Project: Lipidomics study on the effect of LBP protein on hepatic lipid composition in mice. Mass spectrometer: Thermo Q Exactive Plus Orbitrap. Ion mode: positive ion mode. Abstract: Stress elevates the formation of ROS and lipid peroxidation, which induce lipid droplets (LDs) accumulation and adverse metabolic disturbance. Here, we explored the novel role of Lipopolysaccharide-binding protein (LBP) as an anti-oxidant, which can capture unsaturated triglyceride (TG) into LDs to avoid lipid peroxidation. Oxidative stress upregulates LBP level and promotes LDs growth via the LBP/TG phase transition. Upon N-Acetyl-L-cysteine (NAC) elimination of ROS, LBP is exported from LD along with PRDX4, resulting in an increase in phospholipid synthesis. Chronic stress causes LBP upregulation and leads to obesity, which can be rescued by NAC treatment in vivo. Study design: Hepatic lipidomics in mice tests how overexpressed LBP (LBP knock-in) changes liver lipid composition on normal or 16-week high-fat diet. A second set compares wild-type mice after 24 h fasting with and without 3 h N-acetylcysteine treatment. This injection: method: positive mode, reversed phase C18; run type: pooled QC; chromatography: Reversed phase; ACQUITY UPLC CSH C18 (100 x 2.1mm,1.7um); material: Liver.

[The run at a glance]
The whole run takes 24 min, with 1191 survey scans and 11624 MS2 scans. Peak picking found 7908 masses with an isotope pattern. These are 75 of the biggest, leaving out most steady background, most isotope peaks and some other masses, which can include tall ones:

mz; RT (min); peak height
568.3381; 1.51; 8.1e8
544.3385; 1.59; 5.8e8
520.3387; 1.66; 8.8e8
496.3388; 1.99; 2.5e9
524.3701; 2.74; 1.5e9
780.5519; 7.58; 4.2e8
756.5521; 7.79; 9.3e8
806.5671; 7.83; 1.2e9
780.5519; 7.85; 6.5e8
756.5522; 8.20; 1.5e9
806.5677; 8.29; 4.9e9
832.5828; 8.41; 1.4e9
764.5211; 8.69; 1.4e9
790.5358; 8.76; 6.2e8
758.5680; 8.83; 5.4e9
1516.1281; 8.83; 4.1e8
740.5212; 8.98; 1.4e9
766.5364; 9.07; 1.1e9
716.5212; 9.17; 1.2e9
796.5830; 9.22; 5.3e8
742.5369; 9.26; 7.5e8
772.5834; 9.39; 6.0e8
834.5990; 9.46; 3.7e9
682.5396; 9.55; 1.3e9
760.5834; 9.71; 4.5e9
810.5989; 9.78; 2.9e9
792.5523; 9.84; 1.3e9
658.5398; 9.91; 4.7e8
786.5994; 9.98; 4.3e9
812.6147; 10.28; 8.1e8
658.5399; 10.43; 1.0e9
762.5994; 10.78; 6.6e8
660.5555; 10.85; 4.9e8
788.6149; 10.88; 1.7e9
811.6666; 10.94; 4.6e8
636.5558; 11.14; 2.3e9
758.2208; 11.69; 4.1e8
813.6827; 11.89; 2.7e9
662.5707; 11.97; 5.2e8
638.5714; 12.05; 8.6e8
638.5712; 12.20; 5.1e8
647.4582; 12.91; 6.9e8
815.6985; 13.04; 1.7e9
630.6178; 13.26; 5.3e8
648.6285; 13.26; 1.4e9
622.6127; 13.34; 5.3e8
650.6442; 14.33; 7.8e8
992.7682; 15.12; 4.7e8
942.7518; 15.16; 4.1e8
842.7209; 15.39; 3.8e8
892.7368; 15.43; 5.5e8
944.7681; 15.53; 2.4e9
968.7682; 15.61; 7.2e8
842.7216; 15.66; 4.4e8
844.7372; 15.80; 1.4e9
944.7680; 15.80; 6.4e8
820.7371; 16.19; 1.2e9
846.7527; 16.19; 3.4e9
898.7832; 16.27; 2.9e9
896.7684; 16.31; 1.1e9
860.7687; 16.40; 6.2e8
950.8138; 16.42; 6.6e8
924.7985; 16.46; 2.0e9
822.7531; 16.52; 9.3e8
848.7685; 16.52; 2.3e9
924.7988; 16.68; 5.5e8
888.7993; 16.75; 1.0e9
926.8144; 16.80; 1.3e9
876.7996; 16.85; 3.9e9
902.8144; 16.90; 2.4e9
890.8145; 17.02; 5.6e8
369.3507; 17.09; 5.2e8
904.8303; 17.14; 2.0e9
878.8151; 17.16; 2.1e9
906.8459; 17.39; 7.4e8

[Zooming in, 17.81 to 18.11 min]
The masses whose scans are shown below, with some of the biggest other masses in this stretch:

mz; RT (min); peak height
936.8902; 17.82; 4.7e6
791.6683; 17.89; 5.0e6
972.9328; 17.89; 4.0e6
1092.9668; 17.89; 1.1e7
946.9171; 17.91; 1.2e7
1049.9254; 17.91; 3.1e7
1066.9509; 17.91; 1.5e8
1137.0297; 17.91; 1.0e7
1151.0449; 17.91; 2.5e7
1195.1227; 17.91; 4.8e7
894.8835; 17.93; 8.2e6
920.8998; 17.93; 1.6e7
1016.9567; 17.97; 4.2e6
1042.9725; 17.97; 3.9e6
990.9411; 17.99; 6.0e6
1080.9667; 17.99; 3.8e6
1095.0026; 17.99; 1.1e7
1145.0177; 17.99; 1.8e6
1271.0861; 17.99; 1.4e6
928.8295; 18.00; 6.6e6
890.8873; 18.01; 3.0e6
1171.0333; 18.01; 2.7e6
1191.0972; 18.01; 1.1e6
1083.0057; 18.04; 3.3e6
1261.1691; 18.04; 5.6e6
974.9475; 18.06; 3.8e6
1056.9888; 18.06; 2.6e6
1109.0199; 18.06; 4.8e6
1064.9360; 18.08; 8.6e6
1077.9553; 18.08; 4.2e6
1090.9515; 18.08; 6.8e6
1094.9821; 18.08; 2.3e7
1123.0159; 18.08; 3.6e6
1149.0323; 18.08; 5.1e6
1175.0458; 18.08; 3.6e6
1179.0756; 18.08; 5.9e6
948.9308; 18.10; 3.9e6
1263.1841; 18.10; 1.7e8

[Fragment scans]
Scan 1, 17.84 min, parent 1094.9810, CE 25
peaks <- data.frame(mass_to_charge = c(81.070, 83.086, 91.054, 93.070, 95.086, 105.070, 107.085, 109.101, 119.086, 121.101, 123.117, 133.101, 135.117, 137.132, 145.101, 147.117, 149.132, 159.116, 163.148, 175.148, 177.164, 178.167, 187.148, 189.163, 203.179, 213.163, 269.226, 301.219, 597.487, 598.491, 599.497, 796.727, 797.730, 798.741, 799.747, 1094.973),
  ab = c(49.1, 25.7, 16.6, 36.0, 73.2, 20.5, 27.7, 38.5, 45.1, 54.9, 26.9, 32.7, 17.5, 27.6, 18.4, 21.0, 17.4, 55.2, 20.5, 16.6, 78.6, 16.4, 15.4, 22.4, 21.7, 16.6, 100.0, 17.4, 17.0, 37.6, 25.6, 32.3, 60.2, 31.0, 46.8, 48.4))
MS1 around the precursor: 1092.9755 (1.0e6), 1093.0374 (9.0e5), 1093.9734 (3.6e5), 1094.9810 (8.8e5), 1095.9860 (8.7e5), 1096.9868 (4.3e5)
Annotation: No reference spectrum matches. No formula scored well. Low-mass fragments fit 163.148 C12H19+, 159.116 C12H15+, 147.117 C11H15+, 145.101 C11H13+, 135.117 C10H15+, 133.101 C10H13+, 123.117 C9H15+, 121.101 C9H13+, 119.086 C9H11+, 109.101 C8H13+, 107.085 C8H11+, 105.070 C8H9+, 95.086 C7H11+, 93.070 C7H9+, 91.054 C7H7+, 83.086 C6H11+, 81.070 C6H9+.

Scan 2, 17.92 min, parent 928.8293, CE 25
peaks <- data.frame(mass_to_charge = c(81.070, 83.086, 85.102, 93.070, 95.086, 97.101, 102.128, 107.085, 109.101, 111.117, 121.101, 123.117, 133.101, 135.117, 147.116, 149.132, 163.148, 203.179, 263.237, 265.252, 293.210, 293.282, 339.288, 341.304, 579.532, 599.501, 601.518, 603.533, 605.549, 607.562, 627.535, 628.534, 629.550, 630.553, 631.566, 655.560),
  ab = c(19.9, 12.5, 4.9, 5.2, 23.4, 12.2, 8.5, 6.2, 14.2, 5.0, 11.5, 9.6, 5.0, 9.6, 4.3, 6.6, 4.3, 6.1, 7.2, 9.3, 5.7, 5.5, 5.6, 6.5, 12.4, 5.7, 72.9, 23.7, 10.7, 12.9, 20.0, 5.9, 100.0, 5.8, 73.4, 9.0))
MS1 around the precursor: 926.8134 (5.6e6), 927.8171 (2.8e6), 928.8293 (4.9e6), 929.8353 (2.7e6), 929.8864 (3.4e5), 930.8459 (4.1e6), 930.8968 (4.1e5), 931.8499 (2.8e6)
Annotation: [M+NH4]+ of TG 56:4, C59H106O6 (rule-based lipid annotation).
Peak formulas, by exact mass: 631.566 C41H75O4+; 629.550 C41H73O4+; 627.535 C41H71O4+; 601.518 C39H69O4+; 263.237 C18H31O+; 203.179 C15H23+; 163.148 C12H19+; 149.132 C11H17+; 147.116 C11H15+; 135.117 C10H15+; 133.101 C10H13+; 123.117 C9H15+; 121.101 C9H13+; 111.117 C8H15+; 109.101 C8H13+; 107.085 C8H11+; 102.128 C6H16N+; 97.101 C7H13+; 95.086 C7H11+; 93.070 C7H9+; 85.102 C6H13+; 83.086 C6H11+; 81.070 C6H9+

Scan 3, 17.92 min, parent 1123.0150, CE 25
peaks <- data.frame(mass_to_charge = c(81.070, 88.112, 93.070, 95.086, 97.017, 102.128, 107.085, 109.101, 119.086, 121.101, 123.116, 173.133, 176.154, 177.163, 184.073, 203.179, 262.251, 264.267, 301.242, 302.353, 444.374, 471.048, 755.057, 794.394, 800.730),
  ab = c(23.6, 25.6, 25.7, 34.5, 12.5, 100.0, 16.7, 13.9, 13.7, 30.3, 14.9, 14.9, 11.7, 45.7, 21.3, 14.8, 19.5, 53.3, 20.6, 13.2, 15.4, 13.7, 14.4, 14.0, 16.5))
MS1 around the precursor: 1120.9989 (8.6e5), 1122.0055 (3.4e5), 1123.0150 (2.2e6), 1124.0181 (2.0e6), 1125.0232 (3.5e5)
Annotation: Tentative composition C73H134NO6+. What was isolated is the M+2 isotope of that ion.

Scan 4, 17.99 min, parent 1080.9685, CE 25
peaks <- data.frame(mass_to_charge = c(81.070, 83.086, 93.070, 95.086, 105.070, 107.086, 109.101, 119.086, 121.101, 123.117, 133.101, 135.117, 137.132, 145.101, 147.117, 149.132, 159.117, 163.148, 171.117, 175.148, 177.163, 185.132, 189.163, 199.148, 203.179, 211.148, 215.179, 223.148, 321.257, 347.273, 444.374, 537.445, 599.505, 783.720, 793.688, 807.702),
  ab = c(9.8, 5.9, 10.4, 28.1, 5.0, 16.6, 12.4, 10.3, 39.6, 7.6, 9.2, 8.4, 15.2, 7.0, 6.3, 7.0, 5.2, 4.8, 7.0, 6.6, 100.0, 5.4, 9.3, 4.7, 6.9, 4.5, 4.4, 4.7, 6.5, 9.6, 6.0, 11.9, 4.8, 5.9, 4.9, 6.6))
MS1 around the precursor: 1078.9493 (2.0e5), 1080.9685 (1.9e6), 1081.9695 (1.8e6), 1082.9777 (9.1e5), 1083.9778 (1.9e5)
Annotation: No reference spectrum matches. No formula scored well. Low-mass fragments fit 171.117 C13H15+, 159.117 C12H15+, 149.132 C11H17+, 147.117 C11H15+, 145.101 C11H13+, 137.132 C10H17+, 135.117 C10H15+, 133.101 C10H13+, 123.117 C9H15+, 121.101 C9H13+, 119.086 C9H11+, 109.101 C8H13+, 107.086 C8H11+, 95.086 C7H11+, 93.070 C7H9+, 83.086 C6H11+, 81.070 C6H9+.

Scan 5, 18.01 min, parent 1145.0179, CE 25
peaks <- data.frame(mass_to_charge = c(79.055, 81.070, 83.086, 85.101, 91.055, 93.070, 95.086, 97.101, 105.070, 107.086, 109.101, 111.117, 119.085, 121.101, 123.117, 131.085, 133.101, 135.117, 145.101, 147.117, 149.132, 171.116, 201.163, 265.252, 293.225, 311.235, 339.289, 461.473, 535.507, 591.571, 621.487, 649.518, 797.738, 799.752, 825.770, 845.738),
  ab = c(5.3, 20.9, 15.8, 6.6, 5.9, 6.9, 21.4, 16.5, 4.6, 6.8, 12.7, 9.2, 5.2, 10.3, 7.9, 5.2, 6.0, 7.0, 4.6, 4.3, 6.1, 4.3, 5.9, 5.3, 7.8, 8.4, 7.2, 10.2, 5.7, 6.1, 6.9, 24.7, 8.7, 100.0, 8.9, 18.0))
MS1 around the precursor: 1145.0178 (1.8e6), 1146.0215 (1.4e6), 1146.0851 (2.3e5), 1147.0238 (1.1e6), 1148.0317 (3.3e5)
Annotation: Tentative composition C75H134NO6+. Class: Glycerolipids.
Peak formulas, by exact mass: 845.738 C57H97O4+; 825.770 C55H101O4+; 797.738 C53H97O4+; 649.518 C43H69O4+; 461.473 C32H61O+; 339.289 C21H39O3+; 171.116 C13H15+; 149.132 C11H17+; 147.117 C11H15+; 145.101 C11H13+; 135.117 C10H15+; 133.101 C10H13+; 131.085 C10H11+; 123.117 C9H15+; 121.101 C9H13+; 119.085 C9H11+; 111.117 C8H15+; 109.101 C8H13+; 107.086 C8H11+; 105.070 C8H9+; 97.101 C7H13+; 95.086 C7H11+; 93.070 C7H9+; 91.055 C7H7+; 85.101 C6H13+; 83.086 C6H11+; 81.070 C6H9+; 79.055 C6H7+

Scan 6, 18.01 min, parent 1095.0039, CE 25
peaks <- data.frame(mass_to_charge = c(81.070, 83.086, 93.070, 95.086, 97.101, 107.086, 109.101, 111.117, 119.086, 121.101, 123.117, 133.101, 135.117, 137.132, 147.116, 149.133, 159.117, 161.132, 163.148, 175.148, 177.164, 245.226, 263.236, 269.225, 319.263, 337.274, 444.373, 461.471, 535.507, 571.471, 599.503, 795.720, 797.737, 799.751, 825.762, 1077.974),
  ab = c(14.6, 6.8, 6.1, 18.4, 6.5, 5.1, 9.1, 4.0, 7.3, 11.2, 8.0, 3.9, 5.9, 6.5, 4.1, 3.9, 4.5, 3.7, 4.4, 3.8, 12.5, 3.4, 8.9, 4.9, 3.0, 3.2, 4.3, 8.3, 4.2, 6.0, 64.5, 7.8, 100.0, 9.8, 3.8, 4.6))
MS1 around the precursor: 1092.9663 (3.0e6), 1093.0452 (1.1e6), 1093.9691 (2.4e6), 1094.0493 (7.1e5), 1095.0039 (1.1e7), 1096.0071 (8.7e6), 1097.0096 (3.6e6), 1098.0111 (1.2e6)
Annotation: Tentative composition C71H132NO6+.
Peak formulas, by exact mass: 797.737 C53H97O4+; 461.471 C32H61O+; 263.236 C18H31O+; 177.164 C13H21+; 163.148 C12H19+; 159.117 C12H15+; 147.116 C11H15+; 137.132 C10H17+; 135.117 C10H15+; 123.117 C9H15+; 121.101 C9H13+; 119.086 C9H11+; 111.117 C8H15+; 109.101 C8H13+; 107.086 C8H11+; 97.101 C7H13+; 95.086 C7H11+; 93.070 C7H9+; 83.086 C6H11+; 81.070 C6H9+

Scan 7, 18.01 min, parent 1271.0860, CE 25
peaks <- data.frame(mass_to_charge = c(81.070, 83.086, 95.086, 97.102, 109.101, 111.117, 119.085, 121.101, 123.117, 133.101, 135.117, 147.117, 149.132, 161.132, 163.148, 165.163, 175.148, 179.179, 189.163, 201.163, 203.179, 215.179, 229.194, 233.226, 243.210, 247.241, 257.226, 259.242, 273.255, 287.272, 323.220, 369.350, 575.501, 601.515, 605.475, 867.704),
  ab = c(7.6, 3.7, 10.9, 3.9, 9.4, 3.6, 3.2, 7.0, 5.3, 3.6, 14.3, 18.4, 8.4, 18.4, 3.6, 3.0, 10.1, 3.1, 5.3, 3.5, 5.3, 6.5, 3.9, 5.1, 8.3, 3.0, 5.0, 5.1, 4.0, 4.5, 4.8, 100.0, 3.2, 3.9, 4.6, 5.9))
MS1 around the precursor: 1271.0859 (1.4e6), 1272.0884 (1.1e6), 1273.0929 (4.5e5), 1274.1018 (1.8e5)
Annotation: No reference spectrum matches. No formula scored well. Low-mass fragments fit 147.117 C11H15+, 135.117 C10H15+, 123.117 C9H15+, 121.101 C9H13+, 109.101 C8H13+, 95.086 C7H11+, 81.070 C6H9+.

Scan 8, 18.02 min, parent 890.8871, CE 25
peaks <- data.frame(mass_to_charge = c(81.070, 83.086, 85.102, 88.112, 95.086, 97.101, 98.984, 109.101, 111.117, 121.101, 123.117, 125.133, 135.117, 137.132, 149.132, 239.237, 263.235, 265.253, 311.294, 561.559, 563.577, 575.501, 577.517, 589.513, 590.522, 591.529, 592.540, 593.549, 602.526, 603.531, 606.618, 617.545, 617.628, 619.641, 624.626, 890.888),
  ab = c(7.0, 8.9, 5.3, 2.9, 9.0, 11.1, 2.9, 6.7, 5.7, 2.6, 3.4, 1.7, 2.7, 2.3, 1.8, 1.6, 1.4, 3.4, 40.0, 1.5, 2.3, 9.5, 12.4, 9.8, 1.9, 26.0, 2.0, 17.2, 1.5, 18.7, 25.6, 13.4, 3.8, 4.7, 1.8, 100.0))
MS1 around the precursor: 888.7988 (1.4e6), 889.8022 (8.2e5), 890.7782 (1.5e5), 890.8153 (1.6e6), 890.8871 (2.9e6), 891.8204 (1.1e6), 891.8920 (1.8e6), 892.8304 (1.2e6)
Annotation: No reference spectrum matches. No formula scored well. Low-mass fragments fit 137.132 C10H17+, 135.117 C10H15+, 123.117 C9H15+, 121.101 C9H13+, 111.117 C8H15+, 109.101 C8H13+, 97.101 C7H13+, 95.086 C7H11+, 88.112 C5H14N+, 85.102 C6H13+, 83.086 C6H11+, 81.070 C6H9+.

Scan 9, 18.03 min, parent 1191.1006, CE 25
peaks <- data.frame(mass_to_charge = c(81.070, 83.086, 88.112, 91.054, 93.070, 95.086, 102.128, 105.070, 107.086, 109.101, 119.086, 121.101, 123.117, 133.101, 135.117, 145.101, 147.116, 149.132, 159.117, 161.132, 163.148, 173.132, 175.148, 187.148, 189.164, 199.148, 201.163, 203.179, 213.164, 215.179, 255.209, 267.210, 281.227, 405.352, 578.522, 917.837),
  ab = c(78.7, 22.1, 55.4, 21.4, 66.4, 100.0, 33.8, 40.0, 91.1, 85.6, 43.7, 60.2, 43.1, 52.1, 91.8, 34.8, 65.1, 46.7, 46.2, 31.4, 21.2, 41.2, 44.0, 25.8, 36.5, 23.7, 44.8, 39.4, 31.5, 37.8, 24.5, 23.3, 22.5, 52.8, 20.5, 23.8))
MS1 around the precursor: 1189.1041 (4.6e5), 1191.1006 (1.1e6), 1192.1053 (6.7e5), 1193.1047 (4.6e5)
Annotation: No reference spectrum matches. No formula scored well. Low-mass fragments fit 161.132 C12H17+, 159.117 C12H15+, 149.132 C11H17+, 145.101 C11H13+, 135.117 C10H15+, 133.101 C10H13+, 123.117 C9H15+, 121.101 C9H13+, 119.086 C9H11+, 109.101 C8H13+, 107.086 C8H11+, 105.070 C8H9+, 102.128 C6H16N+, 95.086 C7H11+, 93.070 C7H9+, 91.054 C7H7+, 88.112 C5H14N+, 83.086 C6H11+, 81.070 C6H9+.

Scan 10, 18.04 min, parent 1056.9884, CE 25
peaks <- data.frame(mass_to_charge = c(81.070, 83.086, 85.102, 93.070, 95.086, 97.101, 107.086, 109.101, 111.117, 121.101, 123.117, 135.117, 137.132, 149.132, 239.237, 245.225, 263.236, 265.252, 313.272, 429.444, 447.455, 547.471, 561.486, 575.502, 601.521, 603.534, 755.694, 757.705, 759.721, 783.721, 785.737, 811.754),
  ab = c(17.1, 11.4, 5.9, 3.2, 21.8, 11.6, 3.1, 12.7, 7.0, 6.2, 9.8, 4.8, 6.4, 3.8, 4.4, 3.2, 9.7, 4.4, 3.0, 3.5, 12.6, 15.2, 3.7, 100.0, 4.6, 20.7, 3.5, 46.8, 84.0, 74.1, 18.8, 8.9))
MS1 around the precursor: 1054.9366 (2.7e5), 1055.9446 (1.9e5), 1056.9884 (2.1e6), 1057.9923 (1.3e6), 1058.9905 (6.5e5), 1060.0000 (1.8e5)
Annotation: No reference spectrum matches. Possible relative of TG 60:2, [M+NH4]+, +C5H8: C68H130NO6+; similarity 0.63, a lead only. No formula scored well. Low-mass fragments fit 137.132 C10H17+, 123.117 C9H15+, 121.101 C9H13+, 111.117 C8H15+, 109.101 C8H13+, 97.101 C7H13+, 95.086 C7H11+, 85.102 C6H13+, 83.086 C6H11+, 81.070 C6H9+.

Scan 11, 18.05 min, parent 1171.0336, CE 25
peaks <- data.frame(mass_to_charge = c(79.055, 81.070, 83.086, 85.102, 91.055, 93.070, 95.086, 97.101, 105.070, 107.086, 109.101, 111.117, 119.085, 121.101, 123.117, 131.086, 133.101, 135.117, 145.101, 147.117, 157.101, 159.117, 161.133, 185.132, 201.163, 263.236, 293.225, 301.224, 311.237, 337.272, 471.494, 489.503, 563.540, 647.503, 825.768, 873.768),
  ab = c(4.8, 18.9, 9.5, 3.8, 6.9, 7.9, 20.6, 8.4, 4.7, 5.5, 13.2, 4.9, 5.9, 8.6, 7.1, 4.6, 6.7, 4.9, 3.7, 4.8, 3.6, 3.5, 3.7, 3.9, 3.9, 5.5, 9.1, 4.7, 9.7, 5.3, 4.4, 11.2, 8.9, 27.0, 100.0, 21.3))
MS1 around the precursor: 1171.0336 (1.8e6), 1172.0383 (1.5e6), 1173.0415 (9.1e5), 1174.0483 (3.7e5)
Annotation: Tentative composition C77H136NO6+.
Peak formulas, by exact mass: 873.768 C59H101O4+; 825.768 C55H101O4+; 489.503 C34H65O+; 471.494 C34H63+; 311.237 C22H31O+; 147.117 C11H15+; 135.117 C10H15+; 133.101 C10H13+; 131.086 C10H11+; 123.117 C9H15+; 121.101 C9H13+; 119.085 C9H11+; 111.117 C8H15+; 109.101 C8H13+; 107.086 C8H11+; 105.070 C8H9+; 97.101 C7H13+; 95.086 C7H11+; 93.070 C7H9+; 91.055 C7H7+; 83.086 C6H11+; 81.070 C6H9+; 79.055 C6H7+

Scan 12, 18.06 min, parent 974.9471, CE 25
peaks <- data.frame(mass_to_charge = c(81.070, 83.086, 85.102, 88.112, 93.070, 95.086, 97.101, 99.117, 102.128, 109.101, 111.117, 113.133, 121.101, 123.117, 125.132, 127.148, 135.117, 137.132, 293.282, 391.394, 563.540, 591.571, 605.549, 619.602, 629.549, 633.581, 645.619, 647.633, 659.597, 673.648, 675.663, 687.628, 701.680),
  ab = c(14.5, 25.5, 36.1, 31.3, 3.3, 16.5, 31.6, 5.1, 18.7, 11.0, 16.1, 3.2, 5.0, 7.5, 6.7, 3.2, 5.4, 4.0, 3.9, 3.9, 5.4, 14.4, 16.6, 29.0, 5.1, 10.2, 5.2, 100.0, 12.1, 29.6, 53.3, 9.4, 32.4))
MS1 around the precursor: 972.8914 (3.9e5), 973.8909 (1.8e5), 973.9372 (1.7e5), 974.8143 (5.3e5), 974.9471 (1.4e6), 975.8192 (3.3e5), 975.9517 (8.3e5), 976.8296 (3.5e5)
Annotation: Ion formula C63H124NO5+; adduct and structure open. A better scan would help confirm this.
Peak formulas, by exact mass: 701.680 C47H89O3+; 673.648 C45H85O3+; 647.633 C43H83O3+; 645.619 C43H81O3+; 633.581 C41H77O4+; 619.602 C41H79O3+; 605.549 C39H73O4+; 591.571 C39H75O3+; 563.540 C37H71O3+; 135.117 C10H15+; 125.132 C9H17+; 123.117 C9H15+; 121.101 C9H13+; 111.117 C8H15+; 109.101 C8H13+; 99.117 C7H15+; 97.101 C7H13+; 95.086 C7H11+; 85.102 C6H13+; 83.086 C6H11+; 81.070 C6H9+

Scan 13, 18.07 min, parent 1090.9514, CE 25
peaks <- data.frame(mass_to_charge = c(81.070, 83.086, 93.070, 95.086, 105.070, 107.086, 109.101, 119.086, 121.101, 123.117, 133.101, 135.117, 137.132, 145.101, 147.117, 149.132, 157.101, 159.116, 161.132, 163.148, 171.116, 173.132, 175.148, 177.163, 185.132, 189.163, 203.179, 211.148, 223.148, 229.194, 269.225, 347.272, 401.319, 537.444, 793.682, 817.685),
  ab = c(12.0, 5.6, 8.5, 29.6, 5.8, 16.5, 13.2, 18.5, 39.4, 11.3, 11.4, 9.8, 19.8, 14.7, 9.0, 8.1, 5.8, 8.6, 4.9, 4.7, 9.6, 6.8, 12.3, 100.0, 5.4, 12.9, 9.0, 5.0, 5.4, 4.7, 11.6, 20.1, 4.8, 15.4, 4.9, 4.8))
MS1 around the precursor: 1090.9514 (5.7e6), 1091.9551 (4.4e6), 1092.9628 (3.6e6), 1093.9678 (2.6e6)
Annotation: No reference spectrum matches. No formula scored well. Low-mass fragments fit 171.116 C13H15+, 159.116 C12H15+, 157.101 C12H13+, 149.132 C11H17+, 147.117 C11H15+, 145.101 C11H13+, 137.132 C10H17+, 135.117 C10H15+, 133.101 C10H13+, 123.117 C9H15+, 121.101 C9H13+, 119.086 C9H11+, 109.101 C8H13+, 107.086 C8H11+, 105.070 C8H9+, 95.086 C7H11+, 93.070 C7H9+, 83.086 C6H11+, 81.070 C6H9+.

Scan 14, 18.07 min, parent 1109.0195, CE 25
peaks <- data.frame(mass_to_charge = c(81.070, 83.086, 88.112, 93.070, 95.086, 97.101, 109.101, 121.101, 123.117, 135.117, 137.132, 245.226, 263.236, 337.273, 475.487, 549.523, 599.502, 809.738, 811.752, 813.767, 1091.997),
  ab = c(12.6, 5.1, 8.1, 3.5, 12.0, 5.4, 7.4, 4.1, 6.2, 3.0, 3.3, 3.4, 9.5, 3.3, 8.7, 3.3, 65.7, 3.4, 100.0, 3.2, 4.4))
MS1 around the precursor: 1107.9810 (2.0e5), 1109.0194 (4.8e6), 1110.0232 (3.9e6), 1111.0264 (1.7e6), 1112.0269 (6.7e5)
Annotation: Tentative composition C72H134NO6+.
Peak formulas, by exact mass: 1091.997 C72H131O6+; 811.752 C54H99O4+; 475.487 C33H63O+; 123.117 C9H15+; 121.101 C9H13+; 109.101 C8H13+; 97.101 C7H13+; 95.086 C7H11+; 83.086 C6H11+; 81.070 C6H9+

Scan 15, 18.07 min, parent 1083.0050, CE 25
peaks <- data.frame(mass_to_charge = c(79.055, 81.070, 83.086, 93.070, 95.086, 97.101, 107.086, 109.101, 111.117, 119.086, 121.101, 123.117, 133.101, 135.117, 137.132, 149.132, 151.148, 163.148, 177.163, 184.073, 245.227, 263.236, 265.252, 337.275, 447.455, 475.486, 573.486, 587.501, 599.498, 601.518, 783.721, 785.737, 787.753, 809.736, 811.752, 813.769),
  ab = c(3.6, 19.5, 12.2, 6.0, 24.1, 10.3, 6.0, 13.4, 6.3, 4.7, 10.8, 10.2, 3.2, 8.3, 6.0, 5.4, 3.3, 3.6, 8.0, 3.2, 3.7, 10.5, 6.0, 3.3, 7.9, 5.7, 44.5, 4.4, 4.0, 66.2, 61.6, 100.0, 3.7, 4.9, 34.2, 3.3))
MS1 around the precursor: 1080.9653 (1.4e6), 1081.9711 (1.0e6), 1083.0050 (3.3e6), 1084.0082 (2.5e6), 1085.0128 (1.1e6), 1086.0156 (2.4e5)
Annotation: Ion C70H132NO6+, likely [M+NH4]+ of C70H128O6; structure open. A better scan would help confirm this.
Peak formulas, by exact mass: 811.752 C54H99O4+; 785.737 C52H97O4+; 783.721 C52H95O4+; 601.518 C39H69O4+; 447.455 C31H59O+; 177.163 C13H21+; 149.132 C11H17+; 137.132 C10H17+; 135.117 C10H15+; 123.117 C9H15+; 121.101 C9H13+; 119.086 C9H11+; 111.117 C8H15+; 109.101 C8H13+; 107.086 C8H11+; 97.101 C7H13+; 95.086 C7H11+; 93.070 C7H9+; 83.086 C6H11+; 81.070 C6H9+

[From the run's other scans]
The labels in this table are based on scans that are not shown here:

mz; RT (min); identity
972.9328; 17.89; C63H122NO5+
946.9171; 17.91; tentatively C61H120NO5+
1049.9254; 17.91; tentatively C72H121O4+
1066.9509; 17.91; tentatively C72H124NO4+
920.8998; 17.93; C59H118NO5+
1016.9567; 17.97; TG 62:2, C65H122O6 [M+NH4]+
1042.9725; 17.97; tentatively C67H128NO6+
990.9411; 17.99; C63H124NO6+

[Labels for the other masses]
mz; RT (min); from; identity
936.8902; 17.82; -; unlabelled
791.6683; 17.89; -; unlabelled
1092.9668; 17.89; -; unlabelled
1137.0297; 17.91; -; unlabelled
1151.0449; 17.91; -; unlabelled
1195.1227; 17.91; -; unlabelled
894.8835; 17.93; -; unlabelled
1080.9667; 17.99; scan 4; unlabelled
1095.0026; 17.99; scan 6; tentatively C71H132NO6+
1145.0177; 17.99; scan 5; tentatively C75H134NO6+
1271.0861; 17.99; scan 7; unlabelled
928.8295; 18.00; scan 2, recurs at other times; TG 56:4, C59H106O6 [M+NH4]+ (perhaps background, or a peak's tail)
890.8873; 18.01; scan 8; unlabelled
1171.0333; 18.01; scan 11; tentatively C77H136NO6+
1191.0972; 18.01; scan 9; unlabelled
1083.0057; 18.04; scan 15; probably C70H128O6 [M+NH4]+
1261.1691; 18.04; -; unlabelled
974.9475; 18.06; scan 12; probably C63H124NO5+
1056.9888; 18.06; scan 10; unlabelled
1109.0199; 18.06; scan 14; tentatively C72H134NO6+
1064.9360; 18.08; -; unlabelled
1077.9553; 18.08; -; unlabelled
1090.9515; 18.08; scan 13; unlabelled
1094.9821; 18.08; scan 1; unlabelled
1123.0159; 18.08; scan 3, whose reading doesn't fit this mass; unlabelled
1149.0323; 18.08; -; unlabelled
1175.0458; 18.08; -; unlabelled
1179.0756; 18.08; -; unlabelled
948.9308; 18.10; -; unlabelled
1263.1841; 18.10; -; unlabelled